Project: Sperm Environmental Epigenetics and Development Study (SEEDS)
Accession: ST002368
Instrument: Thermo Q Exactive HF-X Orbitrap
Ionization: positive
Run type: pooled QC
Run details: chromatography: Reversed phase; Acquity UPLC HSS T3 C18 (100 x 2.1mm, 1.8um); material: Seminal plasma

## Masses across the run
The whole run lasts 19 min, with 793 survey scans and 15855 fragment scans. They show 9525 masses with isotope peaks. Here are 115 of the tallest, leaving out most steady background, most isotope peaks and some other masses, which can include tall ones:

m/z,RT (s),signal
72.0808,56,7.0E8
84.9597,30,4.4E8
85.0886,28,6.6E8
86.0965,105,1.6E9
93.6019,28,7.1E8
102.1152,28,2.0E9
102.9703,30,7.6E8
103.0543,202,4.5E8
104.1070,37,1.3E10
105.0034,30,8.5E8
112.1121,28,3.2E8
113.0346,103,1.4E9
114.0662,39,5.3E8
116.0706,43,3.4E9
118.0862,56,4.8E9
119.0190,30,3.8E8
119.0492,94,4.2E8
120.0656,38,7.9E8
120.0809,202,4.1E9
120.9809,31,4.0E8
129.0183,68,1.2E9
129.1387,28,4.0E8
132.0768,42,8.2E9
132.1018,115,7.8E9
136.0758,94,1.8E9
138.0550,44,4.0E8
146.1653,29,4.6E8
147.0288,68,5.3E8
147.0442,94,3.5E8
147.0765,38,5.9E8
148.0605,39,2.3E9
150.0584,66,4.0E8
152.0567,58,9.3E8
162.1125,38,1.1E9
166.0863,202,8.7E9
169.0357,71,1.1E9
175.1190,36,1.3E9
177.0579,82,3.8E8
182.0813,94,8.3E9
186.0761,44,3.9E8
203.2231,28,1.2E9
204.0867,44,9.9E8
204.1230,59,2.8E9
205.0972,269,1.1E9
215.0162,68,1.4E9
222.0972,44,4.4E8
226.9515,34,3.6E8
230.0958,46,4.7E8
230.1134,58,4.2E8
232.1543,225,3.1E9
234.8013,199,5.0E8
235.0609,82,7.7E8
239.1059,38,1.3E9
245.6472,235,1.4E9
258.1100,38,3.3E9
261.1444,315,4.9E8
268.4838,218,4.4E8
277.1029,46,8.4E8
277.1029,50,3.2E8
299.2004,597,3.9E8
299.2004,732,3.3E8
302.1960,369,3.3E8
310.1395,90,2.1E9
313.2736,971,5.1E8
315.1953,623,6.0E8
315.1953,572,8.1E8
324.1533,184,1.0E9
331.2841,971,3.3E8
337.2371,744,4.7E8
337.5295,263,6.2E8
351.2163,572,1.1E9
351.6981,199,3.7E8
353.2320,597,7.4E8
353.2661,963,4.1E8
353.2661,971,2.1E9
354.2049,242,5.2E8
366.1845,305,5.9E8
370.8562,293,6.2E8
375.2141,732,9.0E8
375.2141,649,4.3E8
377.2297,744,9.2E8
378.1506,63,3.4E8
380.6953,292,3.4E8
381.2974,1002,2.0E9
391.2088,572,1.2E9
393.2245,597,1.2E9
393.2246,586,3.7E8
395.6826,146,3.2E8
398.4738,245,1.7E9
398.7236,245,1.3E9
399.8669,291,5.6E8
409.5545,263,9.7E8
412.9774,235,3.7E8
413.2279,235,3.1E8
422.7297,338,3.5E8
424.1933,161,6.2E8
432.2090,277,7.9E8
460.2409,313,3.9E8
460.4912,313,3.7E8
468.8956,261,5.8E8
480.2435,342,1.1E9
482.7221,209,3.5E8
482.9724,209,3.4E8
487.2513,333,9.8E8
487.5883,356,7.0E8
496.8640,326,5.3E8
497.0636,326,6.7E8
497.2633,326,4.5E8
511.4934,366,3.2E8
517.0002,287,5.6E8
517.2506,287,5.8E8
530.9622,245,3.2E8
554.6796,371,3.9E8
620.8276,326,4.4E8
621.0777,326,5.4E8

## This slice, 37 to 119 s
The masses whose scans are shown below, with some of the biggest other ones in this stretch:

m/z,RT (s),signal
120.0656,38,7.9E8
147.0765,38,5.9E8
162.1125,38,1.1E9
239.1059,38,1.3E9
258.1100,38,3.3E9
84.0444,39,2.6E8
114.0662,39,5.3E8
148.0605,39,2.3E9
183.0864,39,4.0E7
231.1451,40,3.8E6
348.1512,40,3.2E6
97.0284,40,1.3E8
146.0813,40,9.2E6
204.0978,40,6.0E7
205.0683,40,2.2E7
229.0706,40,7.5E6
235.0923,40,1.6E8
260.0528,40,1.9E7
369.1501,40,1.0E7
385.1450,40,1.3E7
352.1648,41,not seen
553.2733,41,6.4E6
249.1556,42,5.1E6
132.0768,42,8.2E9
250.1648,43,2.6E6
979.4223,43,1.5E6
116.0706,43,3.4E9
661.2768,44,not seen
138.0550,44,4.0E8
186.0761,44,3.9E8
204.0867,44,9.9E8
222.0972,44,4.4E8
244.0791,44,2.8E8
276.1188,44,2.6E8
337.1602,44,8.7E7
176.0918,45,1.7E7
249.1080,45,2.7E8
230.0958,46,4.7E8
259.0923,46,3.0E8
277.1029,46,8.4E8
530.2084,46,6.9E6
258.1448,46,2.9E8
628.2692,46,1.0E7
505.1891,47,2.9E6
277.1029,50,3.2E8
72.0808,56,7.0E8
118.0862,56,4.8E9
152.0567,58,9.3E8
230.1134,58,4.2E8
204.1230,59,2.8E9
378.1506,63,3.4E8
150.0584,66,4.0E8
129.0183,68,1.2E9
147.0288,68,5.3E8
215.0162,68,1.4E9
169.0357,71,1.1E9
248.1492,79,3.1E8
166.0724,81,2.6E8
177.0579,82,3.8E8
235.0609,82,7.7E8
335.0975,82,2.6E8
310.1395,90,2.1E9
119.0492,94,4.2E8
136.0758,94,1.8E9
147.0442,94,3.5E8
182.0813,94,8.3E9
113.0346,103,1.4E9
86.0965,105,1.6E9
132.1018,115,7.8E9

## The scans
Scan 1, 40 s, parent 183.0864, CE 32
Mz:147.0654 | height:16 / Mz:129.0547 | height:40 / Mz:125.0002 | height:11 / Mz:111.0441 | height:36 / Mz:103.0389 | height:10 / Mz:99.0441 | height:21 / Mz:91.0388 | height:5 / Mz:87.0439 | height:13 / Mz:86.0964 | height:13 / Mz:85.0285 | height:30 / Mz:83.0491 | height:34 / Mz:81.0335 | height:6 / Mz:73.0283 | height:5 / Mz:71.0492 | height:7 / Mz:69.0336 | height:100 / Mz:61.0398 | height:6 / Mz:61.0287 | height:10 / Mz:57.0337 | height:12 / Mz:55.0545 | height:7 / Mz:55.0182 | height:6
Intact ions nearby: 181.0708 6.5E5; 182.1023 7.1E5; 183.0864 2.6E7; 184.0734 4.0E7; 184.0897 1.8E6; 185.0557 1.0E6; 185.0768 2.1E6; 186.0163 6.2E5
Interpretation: C6H14O6, [M+H]+: Mannitol or an isomer (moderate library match). OCC(O)C(O)C(O)C(O)CO No standard was run, so an isomer is possible.
Peaks: 147.0654 C6H11O4+ loss of 2 H2O; 129.0547 C6H9O3+ loss of 3 H2O; 111.0441 C6H7O2+; 103.0389 C4H7O3+; 99.0441 C5H7O2+; 91.0388 C3H7O3+ loss of C3H8O3; 87.0439 C4H7O2+; 85.0285 C4H5O2+; 83.0491 C5H7O+; 81.0335 C5H5O+; 73.0283 C3H5O2+; 71.0492 C4H7O+; 69.0336 C4H5O+; 61.0287 C2H5O2+; 57.0337 C3H5O+; 55.0545 C4H7+; 55.0182 C3H3O+

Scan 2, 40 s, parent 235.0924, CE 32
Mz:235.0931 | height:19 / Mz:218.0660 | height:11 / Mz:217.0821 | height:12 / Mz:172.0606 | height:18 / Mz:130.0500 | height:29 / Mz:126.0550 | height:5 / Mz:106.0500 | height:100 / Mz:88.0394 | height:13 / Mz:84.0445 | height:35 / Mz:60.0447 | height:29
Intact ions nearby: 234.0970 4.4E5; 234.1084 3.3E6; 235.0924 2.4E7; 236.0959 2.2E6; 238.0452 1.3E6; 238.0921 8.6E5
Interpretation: [M+H]+ of C8H14N2O6; a weak lead is H-glu-ser-oh, NC(CCC(=O)O)C(=O)NC(CO)C(=O)O or something close to it.
Peaks: 235.0931 C8H15N2O6+ precursor; 218.0660 C8H12NO6+ loss of NH3; 217.0821 C8H13N2O5+ loss of H2O; 172.0606 C7H10NO4+ loss of CH5NO2; 130.0500 C5H8NO3+; 126.0550 C6H8NO2+; 106.0500 C3H8NO3+; 88.0394 C3H6NO2+; 84.0445 C4H6NO+; 60.0447 C2H6NO+

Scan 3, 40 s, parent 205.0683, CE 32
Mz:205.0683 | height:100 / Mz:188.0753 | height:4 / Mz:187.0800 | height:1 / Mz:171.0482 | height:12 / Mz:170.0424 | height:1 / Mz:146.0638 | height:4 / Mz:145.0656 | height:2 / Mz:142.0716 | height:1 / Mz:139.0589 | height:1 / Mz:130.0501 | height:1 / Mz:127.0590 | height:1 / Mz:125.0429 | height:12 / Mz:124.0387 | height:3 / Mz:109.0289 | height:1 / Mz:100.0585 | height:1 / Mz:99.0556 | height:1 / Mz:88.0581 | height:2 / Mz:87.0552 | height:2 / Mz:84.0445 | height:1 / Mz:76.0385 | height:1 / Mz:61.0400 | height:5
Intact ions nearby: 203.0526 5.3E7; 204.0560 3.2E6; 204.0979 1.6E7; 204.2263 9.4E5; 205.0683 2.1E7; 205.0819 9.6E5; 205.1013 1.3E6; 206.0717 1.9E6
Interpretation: Appears at about the same time as scan 1, and the two masses fit one molecule, C6H14O6, as [M+H]+ there and [M+Na]+ here. The ion is then C6H14NaO6+.

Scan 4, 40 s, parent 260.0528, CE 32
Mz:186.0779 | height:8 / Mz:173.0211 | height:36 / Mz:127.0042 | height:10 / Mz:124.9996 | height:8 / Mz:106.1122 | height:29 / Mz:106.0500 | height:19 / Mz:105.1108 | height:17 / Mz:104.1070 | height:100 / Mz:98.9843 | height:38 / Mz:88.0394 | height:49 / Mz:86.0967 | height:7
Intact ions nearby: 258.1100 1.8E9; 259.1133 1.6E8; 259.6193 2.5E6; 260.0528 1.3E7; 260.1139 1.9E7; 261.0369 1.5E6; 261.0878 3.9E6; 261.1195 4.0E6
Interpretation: Likely glycero-3-phosphoserine, NC(COP(=O)(O)OCC(O)CO)C(=O)O (C6H14NO8P, [M+H]+). The spectrum may be mixed.
Peaks: 173.0211 C3H10O6P+ loss of C3H5NO2; 124.9996 C2H6O4P+; 106.0500 C3H8NO3+; 104.1070 C5H14NO+; 98.9843 H4O4P+; 88.0394 C3H6NO2+; 86.0967 C5H12N+
Chance of each structure for C6H14NO8P [M+H]+: 74% glycero-3-phosphoserine, NC(COP(=O)(O)OCC(O)CO)C(=O)O; 5% NC(COP(=O)(O)OC(CO)CO)C(=O)O; 21% none of these

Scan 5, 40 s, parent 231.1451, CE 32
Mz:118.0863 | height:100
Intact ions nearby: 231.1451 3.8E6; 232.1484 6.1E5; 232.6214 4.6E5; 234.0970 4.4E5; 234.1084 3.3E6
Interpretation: The ion is C9H19N4O3+. A better scan would help confirm this.
Peaks: 118.0863 C5H12NO2+

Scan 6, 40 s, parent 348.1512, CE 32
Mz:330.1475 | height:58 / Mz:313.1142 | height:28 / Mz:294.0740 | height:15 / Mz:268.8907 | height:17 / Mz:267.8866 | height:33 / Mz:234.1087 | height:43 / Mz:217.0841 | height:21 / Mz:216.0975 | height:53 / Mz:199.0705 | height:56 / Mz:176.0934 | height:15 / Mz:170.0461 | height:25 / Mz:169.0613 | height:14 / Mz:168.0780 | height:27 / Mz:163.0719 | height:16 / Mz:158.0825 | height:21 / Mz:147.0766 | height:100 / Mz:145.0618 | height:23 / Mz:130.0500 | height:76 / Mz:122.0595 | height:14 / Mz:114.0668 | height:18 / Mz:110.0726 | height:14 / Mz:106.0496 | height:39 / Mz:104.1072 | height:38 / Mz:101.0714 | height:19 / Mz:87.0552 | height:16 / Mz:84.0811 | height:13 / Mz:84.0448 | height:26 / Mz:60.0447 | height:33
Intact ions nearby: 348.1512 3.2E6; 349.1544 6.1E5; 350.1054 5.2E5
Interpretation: Best ion formula, uncertain: C12H22N5O7+.
Peaks: 313.1142 C12H17N4O6+ loss of H2O + NH3; 234.1087 C8H16N3O5+; 217.0841 C11H11N3O2+•; 216.0975 C8H14N3O4+; 176.0934 C8H10N5+; 169.0613 C7H9N2O3+; 168.0780 C9H12O3+•; 163.0719 C5H11N2O4+; 147.0766 C5H11N2O3+; 145.0618 C5H9N2O3+; 130.0500 C5H8NO3+; 122.0595 C7H8NO+; 114.0668 C4H8N3O+; 106.0496 C3H8NO3+; 104.1072 C5H14NO+; 101.0714 C4H9N2O+; 87.0552 C3H7N2O+; 84.0811 C5H10N+; 84.0448 C4H6NO+; 60.0447 C2H6NO+
Chance of each structure for C12H21N5O7 [M+H]+: 14% Asn-Ser-Gln, NC(=O)CCC(NC(=O)C(CO)NC(=O)C(N)CC(N)=O)C(=O)O; 3% CC(=O)NC(CO)C(=O)NC(CC(N)=O)C(=O)NC(CO)C(N)=O; 3% Ser-Asn-Gln, NC(=O)CCC(NC(=O)C(CC(N)=O)NC(=O)C(N)CO)C(=O)O; 80% none of these

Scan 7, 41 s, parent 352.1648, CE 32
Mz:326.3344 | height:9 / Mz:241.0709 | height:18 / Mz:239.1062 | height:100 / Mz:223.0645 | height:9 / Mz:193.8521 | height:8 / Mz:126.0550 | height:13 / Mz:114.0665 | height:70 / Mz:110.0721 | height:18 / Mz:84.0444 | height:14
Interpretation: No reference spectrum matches. No confident formula. Small ions: 126.0550 C6H8NO2+, 114.0665 C4H8N3O+, 84.0444 C4H6NO+.

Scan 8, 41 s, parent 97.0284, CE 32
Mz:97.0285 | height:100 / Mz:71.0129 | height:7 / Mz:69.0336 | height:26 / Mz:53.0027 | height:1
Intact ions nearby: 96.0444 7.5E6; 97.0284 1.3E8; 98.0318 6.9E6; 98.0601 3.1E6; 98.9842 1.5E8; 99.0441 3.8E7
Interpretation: Likely formula C5H4O2 ([M+H]+, ion C5H5O2+).
Peaks: 97.0285 C5H5O2+ precursor; 71.0129 C3H3O2+ loss of C2H2; 69.0336 C4H5O+ loss of CO; 53.0027 C3HO+ loss of C2H4O
Chance of each structure for C5H4O2 [M+H]+: 27% 4-Pyrone, O=c1ccocc1; 5% 2,5-dioxabicyclo[4.1.0]hepta-1(6),3-diene, C1=COC2=C(C2)O1; 68% none of these

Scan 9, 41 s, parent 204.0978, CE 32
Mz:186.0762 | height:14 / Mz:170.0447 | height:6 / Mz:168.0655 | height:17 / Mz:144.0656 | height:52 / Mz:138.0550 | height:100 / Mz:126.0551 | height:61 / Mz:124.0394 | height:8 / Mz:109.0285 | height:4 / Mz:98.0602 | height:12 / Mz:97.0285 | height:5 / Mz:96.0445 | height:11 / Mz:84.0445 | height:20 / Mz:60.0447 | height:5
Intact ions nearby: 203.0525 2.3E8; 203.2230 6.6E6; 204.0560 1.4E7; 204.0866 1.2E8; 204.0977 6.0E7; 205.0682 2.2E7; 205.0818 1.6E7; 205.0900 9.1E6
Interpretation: Likely formula C7H13N3O4 ([M+H]+, ion C7H14N3O4+). The spectrum may be mixed.
Peaks: 144.0656 C6H10NO3+ loss of CH4N2O; 126.0551 C6H8NO2+ loss of CH6N2O2; 124.0394 C6H6NO2+; 109.0285 C6H5O2+; 98.0602 C5H8NO+; 97.0285 C5H5O2+; 96.0445 C5H6NO+; 84.0445 C4H6NO+; 60.0447 C2H6NO+

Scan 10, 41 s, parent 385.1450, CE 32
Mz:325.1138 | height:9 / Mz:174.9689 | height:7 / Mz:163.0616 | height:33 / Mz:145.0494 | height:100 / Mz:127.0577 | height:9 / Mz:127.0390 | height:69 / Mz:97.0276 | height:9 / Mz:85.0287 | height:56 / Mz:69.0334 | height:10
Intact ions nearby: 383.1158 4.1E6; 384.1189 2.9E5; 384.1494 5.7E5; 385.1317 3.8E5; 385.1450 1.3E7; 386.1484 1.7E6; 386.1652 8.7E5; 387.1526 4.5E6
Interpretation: Best ion formula, uncertain: C13H25N2O11+. Class: Organooxygen compounds.
Peaks: 325.1138 C12H21O10+ loss of CH4N2O; 145.0494 C6H9O4+; 127.0390 C6H7O3+; 97.0276 C5H5O2+; 85.0287 C4H5O2+; 69.0334 C4H5O+

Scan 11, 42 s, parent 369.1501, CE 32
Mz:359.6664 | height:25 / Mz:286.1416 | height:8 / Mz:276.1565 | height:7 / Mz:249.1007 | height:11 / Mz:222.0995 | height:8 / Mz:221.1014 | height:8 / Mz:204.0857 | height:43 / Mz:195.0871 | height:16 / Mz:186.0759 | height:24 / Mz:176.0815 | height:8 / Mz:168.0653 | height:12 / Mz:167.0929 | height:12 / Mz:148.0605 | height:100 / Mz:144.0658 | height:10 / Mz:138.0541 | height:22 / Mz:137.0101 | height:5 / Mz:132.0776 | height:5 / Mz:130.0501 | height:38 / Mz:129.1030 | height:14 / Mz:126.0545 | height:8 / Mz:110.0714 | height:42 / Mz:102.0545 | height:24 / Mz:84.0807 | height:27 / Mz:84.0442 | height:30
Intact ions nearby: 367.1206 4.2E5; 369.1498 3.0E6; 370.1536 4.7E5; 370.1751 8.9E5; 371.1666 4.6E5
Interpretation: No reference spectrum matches. No confident formula. Small ions: 168.0653 C8H10NO3+, 167.0929 C7H11N4O+, 148.0605 C5H10NO4+, 144.0658 C6H10NO3+, 130.0501 C5H8NO3+, 110.0714 C5H8N3+, 102.0545 C4H8NO2+, 84.0807 C5H10N+, 84.0442 C4H6NO+.

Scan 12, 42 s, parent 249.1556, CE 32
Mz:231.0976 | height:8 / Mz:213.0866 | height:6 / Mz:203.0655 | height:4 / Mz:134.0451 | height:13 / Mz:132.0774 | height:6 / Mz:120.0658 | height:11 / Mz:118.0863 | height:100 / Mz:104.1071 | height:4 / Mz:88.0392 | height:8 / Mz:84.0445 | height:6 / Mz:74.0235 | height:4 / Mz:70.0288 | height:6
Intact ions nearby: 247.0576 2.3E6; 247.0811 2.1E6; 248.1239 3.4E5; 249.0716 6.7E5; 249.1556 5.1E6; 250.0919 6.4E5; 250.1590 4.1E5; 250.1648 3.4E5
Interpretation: Best ion formula, uncertain: C9H21N4O4+.
Peaks: 134.0451 C4H8NO4+; 132.0774 C4H10N3O2+; 120.0658 C4H10NO3+; 118.0863 C5H12NO2+; 104.1071 C5H14NO+; 88.0392 C3H6NO2+; 84.0445 C4H6NO+; 74.0235 C2H4NO2+; 70.0288 C3H4NO+

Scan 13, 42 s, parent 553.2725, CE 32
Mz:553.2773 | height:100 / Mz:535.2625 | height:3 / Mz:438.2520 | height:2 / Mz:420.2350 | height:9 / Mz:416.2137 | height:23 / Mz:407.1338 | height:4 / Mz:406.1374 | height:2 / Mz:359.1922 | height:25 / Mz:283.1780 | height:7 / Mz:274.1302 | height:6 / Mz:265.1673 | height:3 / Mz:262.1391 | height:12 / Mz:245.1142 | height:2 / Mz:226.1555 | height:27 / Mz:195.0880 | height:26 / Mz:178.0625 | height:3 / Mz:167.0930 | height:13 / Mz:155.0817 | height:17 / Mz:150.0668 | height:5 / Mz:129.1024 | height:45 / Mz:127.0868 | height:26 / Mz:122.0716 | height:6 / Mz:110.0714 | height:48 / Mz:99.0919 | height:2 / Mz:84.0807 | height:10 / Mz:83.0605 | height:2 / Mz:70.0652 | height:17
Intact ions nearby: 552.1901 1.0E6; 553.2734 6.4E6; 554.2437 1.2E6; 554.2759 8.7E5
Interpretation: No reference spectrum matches. Ranked ion formulas (unconfirmed): C22H41N4O12+ 0.13. Small ions: 167.0930 C7H11N4O+, 155.0817 C7H11N2O2+, 129.1024 C6H13N2O+, 127.0868 C6H11N2O+, 122.0716 C6H8N3+, 110.0714 C5H8N3+, 84.0807 C5H10N+, 70.0652 C4H8N+.

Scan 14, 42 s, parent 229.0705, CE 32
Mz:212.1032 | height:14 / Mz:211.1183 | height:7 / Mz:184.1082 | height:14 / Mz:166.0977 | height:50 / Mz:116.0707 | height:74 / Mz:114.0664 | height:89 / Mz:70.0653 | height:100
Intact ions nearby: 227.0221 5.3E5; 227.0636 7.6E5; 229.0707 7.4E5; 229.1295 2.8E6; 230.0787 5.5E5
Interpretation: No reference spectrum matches. No confident formula. Small ions: 114.0664 C4H8N3O+, 70.0653 C4H8N+. The spectrum may be mixed.

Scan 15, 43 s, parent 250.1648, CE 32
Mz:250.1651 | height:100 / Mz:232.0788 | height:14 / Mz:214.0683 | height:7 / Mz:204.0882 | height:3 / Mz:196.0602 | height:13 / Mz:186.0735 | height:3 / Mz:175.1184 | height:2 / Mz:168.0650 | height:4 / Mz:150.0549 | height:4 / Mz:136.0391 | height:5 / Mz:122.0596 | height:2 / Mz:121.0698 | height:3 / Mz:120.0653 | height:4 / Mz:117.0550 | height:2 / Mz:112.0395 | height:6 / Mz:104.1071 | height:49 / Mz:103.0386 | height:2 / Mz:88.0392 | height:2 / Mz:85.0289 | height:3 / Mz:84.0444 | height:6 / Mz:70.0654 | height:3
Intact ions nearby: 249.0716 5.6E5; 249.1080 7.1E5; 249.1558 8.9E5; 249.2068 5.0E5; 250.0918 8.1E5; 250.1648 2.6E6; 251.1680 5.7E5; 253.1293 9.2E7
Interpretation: Likely formula C11H24NO5 ([M]+, ion C11H24NO5+). A better scan would help confirm this.
Peaks: 250.1651 C11H24NO5+ precursor; 122.0596 C7H8NO+; 120.0653 C4H10NO3+; 117.0550 C5H9O3+; 112.0395 C5H6NO2+; 104.1071 C5H14NO+; 103.0386 C4H7O3+; 88.0392 C3H6NO2+; 85.0289 C4H5O2+; 84.0444 C4H6NO+; 70.0654 C4H8N+
Chance of each structure: 12% CC1OC(OCC[N+](C)(C)C)C(O)C(O)C1O as [M]+ (in silico); 7% 5-aminopentyl alpha-rhamnoside, CC1OC(OCCCCCN)C(O)C(O)C1O as [M+H]+; 81% none of these

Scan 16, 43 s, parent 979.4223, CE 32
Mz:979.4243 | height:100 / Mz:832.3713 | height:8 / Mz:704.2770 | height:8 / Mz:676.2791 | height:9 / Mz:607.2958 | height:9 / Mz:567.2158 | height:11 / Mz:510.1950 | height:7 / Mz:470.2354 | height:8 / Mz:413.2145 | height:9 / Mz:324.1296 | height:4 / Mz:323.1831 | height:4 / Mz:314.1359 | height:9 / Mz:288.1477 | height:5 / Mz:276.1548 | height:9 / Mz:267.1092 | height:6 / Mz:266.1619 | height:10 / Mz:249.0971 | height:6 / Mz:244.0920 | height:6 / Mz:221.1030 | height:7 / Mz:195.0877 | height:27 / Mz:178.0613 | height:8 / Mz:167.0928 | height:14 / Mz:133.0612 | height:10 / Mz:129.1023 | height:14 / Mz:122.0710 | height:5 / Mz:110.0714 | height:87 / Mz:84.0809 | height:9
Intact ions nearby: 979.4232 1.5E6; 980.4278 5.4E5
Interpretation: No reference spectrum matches. No confident formula. Small ions: 167.0928 C7H11N4O+, 129.1023 C6H13N2O+, 122.0710 C6H8N3+, 110.0714 C5H8N3+, 84.0809 C5H10N+.

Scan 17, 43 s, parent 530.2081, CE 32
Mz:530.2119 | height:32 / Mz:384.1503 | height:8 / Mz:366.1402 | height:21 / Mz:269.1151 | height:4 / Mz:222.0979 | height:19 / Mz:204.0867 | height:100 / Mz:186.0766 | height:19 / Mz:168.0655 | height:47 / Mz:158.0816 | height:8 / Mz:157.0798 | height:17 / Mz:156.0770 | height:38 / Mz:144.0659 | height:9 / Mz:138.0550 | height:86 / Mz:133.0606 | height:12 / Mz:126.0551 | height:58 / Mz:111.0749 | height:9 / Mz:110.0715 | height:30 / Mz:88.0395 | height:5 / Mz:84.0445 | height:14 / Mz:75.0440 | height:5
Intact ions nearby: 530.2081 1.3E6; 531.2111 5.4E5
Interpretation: Likely formula C20H35NO15 ([M+H]+, ion C20H36NO15+). Class: Organooxygen compounds.
Peaks: 530.2119 C20H36NO15+ precursor; 384.1503 C14H26NO11+; 366.1402 C14H24NO10+; 222.0979 C8H16NO6+; 204.0867 C8H14NO5+; 186.0766 C8H12NO4+; 168.0655 C8H10NO3+; 144.0659 C6H10NO3+; 138.0550 C7H8NO2+; 126.0551 C6H8NO2+; 88.0395 C3H6NO2+; 84.0445 C4H6NO+; 75.0440 C3H7O2+
Chance of each structure for C20H35NO15 [M+H]+: 10% Glycan Le-X Trisaccharide, CC(=O)NC1C(O)OC(CO)C(OC2OC(CO)C(O)C(O)C2O)C1OC1OC(C)C(O)C(O)C1O; 7% globo-H, CC(=O)NC1C(O)OC(CO)C(O)C1OC1OC(CO)C(O)C(O)C1OC1OC(C)C(O)C(O)C1O; 5% Lewis X Trisaccharide, CC(=O)NC(C=O)C(OC1OC(C)C(O)C(O)C1O)C(OC1OC(CO)C(O)C(O)C1O)C(O)CO; 4% Glycan Le-A Trisaccharide, CC(=O)NC1C(O)OC(CO)C(OC2OC(C)C(O)C(O)C2O)C1OC1OC(CO)C(O)C(O)C1O; 3% CC(=O)NC(C=O)C(OC1OC(CO)C(O)C(O)C1O)C(OC1OC(C)C(O)C(O)C1O)C(O)CO; 71% none of these

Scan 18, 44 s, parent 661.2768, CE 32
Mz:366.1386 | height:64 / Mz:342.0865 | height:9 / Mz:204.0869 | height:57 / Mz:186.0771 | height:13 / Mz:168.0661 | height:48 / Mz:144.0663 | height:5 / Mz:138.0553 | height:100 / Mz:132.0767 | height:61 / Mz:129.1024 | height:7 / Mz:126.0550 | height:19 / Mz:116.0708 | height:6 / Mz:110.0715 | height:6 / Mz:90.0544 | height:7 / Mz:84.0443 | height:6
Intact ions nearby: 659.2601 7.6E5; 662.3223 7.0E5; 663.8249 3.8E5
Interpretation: Likely formula C24H41N3O17 ([M+NH4]+, ion C24H45N4O17+).
Peaks: 342.0865 C20H12N3O3+; 204.0869 C8H14NO5+; 186.0771 C8H12NO4+; 168.0661 C8H10NO3+; 144.0663 C6H10NO3+; 138.0553 C7H8NO2+; 132.0767 C4H10N3O2+; 129.1024 C6H13N2O+; 126.0550 C6H8NO2+; 116.0708 C5H10NO2+; 110.0715 C5H8N3+; 90.0544 C3H8NO2+; 84.0443 C4H6NO+
Chance of each structure for C24H41N3O17 [M+NH4]+: 7% CC(=O)NC1C(OC2C(CO)OC(OC3C(CO)OC(O)C(NC(=O)CO)C3O)C(NC(C)=O)C2O)OC(CO)C(O)C1O; 3% CC(=O)NC(C(=O)O)C(O)C(OC1OC(CO)C(OC2OC(CO)C(O)C(O)C2NC(C)=O)C(O)C1NC(C)=O)C(O)CO; 90% none of these

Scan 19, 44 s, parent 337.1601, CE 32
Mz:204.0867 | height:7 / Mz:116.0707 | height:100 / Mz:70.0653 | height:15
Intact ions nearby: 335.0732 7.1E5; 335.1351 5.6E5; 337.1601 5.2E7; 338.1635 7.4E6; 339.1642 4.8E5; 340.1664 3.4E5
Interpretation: Best ion formula, uncertain: C13H25N2O8+.
Peaks: 204.0867 C8H14NO5+; 116.0707 C5H10NO2+; 70.0653 C4H8N+
Chance of each structure for C13H24N2O8 [M+H]+: 43% CC(=O)NC1C(O)OC(CO)C(O)C1OC(C)CNCC(=O)O; 57% none of these

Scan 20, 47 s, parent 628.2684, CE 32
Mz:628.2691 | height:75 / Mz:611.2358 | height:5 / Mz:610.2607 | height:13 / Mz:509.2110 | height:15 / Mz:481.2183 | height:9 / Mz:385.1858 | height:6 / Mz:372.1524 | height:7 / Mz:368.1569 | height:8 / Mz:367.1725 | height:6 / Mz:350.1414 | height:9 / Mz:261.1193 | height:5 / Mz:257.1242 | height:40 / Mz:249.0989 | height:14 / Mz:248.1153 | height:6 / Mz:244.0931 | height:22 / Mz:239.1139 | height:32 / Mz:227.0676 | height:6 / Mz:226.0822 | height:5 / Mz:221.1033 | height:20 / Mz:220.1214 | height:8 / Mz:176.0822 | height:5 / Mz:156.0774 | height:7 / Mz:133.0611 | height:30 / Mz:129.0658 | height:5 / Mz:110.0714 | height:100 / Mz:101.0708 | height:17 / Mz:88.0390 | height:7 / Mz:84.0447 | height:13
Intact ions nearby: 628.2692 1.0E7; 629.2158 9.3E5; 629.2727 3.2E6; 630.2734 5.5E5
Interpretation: Likely formula C24H37N9O11 ([M+H]+, ion C24H38N9O11+).
Peaks: 628.2691 C24H38N9O11+ precursor; 610.2607 C24H36N9O10+ loss of H2O; 509.2110 C20H29N8O8+; 368.1569 C15H22N5O6+; 261.1193 C9H17N4O5+; 249.0989 C11H13N4O3+; 248.1153 C11H14N5O2+; 244.0931 C9H14N3O5+; 239.1139 C10H15N4O3+; 227.0676 C10H7N6O+; 226.0822 C9H12N3O4+; 221.1033 C10H13N4O2+; 176.0822 C9H10N3O+; 156.0774 C6H10N3O2+; 133.0611 C4H9N2O3+; 129.0658 C5H9N2O2+; 110.0714 C5H8N3+; 101.0708 C4H9N2O+; 88.0390 C3H6NO2+; 84.0447 C4H6NO+
Chance of each structure for C24H37N9O11 [M+H]+: 20% CC(O)C(NC(=O)C(Cc1cnc[nH]1)NC(=O)C(CCC(N)=O)NC(=O)C(CCC(N)=O)NC(=O)C(N)CC(=O)O)C(=O)O (in silico); 80% none of these

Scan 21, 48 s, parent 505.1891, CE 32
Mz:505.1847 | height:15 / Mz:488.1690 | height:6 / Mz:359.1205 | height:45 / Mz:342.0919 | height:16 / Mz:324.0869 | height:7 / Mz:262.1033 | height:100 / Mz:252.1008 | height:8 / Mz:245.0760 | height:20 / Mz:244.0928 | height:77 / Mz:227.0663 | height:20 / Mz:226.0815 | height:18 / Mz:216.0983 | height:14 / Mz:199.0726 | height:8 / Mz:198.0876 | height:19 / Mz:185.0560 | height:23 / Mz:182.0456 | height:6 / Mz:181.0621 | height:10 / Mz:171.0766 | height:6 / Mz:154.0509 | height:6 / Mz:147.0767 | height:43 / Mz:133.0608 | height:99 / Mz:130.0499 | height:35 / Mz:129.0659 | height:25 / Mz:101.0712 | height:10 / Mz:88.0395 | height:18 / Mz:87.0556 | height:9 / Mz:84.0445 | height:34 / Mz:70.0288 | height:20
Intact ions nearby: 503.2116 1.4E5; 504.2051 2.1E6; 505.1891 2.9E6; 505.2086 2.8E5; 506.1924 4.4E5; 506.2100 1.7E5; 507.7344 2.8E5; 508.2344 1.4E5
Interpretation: Likely formula C18H28N6O11 ([M+H]+, ion C18H29N6O11+).
Peaks: 505.1847 C18H29N6O11+ precursor; 359.1205 C13H19N4O8+; 262.1033 C9H16N3O6+; 245.0760 C7H11N5O5+•; 244.0928 C9H14N3O5+; 227.0663 C9H11N2O5+; 226.0815 C9H12N3O4+; 216.0983 C8H14N3O4+; 199.0726 C9H7N6+; 198.0876 C8H12N3O3+; 185.0560 C7H9N2O4+; 171.0766 C7H11N2O3+; 154.0509 C7H8NO3+; 147.0767 C5H11N2O3+; 133.0608 C4H9N2O3+; 130.0499 C5H8NO3+; 129.0659 C5H9N2O2+; 101.0712 C4H9N2O+; 88.0395 C3H6NO2+; 87.0556 C3H7N2O+; 84.0445 C4H6NO+; 70.0288 C3H4NO+

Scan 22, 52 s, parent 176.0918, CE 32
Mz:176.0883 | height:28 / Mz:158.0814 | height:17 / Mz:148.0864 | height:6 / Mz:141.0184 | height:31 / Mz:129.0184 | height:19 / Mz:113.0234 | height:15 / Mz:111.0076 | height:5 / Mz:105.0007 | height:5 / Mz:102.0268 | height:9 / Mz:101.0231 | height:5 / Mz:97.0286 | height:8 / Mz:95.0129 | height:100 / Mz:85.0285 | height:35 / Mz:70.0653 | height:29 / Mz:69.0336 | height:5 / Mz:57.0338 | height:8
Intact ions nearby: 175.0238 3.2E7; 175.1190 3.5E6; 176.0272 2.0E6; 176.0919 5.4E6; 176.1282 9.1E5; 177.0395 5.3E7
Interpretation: The ion is C7H14NO4+.
Peaks: 158.0814 C7H12NO3+ loss of H2O; 113.0234 C5H5O3+; 101.0231 C4H5O3+ loss of C3H9NO; 97.0286 C5H5O2+; 95.0129 C5H3O2+; 85.0285 C4H5O2+ loss of C3H9NO2; 70.0653 C4H8N+; 69.0336 C4H5O+; 57.0338 C3H5O+

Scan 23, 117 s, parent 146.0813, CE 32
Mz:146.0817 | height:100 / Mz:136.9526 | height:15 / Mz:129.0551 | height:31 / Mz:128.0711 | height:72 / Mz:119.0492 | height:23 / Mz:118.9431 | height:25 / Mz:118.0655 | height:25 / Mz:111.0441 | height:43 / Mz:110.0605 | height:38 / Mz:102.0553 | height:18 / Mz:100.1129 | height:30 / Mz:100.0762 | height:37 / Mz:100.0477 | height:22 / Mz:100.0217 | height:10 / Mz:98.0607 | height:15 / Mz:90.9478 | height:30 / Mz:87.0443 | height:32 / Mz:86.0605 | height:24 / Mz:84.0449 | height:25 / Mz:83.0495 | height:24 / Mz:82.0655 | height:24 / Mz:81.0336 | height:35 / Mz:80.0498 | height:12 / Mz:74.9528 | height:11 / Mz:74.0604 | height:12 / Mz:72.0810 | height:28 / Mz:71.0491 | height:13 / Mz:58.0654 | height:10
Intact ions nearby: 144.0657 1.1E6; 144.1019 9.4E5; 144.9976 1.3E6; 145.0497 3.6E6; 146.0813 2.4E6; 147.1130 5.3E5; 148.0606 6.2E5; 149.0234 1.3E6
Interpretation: The ion is C6H12NO3+.
Peaks: 146.0817 C6H12NO3+ precursor; 129.0551 C6H9O3+ loss of NH3; 128.0711 C6H10NO2+ loss of H2O; 111.0441 C6H7O2+ loss of H2O + NH3; 110.0605 C6H8NO+ loss of 2 H2O; 102.0553 C4H8NO2+ loss of C2H4O; 100.0762 C5H10NO+ loss of CH2O2; 98.0607 C5H8NO+ loss of CH4O2; 87.0443 C4H7O2+ loss of C2H5NO; 86.0605 C4H8NO+ loss of C2H4O2; 84.0449 C4H6NO+ loss of C2H6O2; 83.0495 C5H7O+ loss of CH5NO2; 82.0655 C5H8N+ loss of CH2O2 + H2O; 81.0336 C5H5O+; 80.0498 C5H6N+; 74.0604 C3H8NO+ loss of C3H4O2; 72.0810 C4H10N+ loss of C2H2O3; 71.0491 C4H7O+ loss of C2H5NO2; 58.0654 C3H8N+ loss of C3H4O3

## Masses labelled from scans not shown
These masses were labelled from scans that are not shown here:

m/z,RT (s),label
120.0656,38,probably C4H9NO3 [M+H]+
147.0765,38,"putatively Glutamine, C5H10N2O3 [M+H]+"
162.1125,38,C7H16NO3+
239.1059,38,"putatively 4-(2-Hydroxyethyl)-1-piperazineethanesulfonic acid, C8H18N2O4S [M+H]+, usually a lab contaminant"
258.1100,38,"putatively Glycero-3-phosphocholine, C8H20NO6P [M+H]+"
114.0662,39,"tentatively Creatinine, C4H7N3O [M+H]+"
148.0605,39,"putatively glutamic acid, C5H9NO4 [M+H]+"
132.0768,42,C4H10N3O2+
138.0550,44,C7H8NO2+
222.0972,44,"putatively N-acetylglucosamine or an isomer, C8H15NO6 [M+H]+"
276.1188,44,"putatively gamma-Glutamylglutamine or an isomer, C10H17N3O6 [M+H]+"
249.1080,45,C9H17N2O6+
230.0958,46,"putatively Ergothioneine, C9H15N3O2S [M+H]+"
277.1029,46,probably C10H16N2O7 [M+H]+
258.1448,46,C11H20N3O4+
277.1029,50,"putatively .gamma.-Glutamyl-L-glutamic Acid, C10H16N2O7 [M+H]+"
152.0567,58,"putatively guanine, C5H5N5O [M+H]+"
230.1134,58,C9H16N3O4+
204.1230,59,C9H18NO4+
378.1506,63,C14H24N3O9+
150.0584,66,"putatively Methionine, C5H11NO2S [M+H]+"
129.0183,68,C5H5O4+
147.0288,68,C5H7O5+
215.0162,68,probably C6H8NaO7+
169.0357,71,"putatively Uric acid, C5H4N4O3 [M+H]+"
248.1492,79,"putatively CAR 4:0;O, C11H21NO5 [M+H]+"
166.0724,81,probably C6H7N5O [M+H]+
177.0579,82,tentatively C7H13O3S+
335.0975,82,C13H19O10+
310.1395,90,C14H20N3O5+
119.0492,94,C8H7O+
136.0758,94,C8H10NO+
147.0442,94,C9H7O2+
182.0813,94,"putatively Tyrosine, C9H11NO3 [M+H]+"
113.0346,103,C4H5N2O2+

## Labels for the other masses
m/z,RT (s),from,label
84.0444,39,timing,probably an in-source fragment of the molecule that gives 235.0923 (tentatively H-glu-ser-oh or an isomer)
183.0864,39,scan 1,"tentatively Mannitol or an isomer, C6H14O6 [M+H]+"
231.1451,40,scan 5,probably C9H19N4O3+
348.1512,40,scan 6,tentatively C12H22N5O7+
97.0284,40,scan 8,probably C5H4O2 [M+H]+
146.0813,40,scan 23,C6H12NO3+
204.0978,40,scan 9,probably C7H13N3O4 [M+H]+ (the spectrum may be mixed)
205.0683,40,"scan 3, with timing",probably [M+Na]+ of the molecule that gives 183.0864 (tentatively Mannitol or an isomer)
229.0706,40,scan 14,unknown
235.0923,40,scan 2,"tentatively H-glu-ser-oh or an isomer, C8H14N2O6 [M+H]+"
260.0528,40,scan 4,"likely glycero-3-phosphoserine, C6H14NO8P [M+H]+ (the spectrum may be mixed)"
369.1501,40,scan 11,unknown
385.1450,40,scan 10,tentatively C13H25N2O11+
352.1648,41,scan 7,unknown
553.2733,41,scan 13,unknown
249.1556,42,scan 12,tentatively C9H21N4O4+
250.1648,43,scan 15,probably C11H24NO5 [M]+
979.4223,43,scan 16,unknown
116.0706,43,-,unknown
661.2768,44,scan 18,"probably C24H41N3O17 [M+NH4]+ (not in the survey scan, so doubtful)"
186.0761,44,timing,probably [M+H-2H2O]+ of the molecule that gives 222.0972 (putatively N-acetylglucosamine or an isomer)
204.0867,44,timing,probably [M+H-H2O]+ of the molecule that gives 222.0972 (putatively N-acetylglucosamine or an isomer)
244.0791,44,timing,probably [M+Na]+ of the molecule that gives 222.0972 (putatively N-acetylglucosamine or an isomer)
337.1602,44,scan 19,tentatively C13H25N2O8+
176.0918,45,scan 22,C7H14NO4+
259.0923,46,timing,probably [M+H-H2O]+ of the molecule that gives 277.1029 (C10H16N2O7)
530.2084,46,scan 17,probably C20H35NO15 [M+H]+
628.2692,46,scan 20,probably C24H37N9O11 [M+H]+
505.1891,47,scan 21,probably C18H28N6O11 [M+H]+
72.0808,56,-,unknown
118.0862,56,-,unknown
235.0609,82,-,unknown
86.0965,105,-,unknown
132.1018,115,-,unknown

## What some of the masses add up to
- At 39 s, 2 masses probably come from one molecule, tentatively Mannitol or an isomer (C6H14O6): 183.0864 [M+H]+ and 205.0683 [M+Na]+.
- At 40 s, 2 masses probably come from one molecule, tentatively H-glu-ser-oh or an isomer (C8H14N2O6): 235.0923 [M+H]+ and 84.0444 fragment.
- At 44 s, 4 masses probably come from one molecule, putatively N-acetylglucosamine or an isomer (C8H15NO6): 222.0972 [M+H]+, 244.0791 [M+Na]+, 204.0867 [M+H-H2O]+ and 186.0761 [M+H-2H2O]+.
- At 46 s, 2 masses probably come from one molecule, C10H16N2O7: 277.1029 [M+H]+ and 259.0923 [M+H-H2O]+.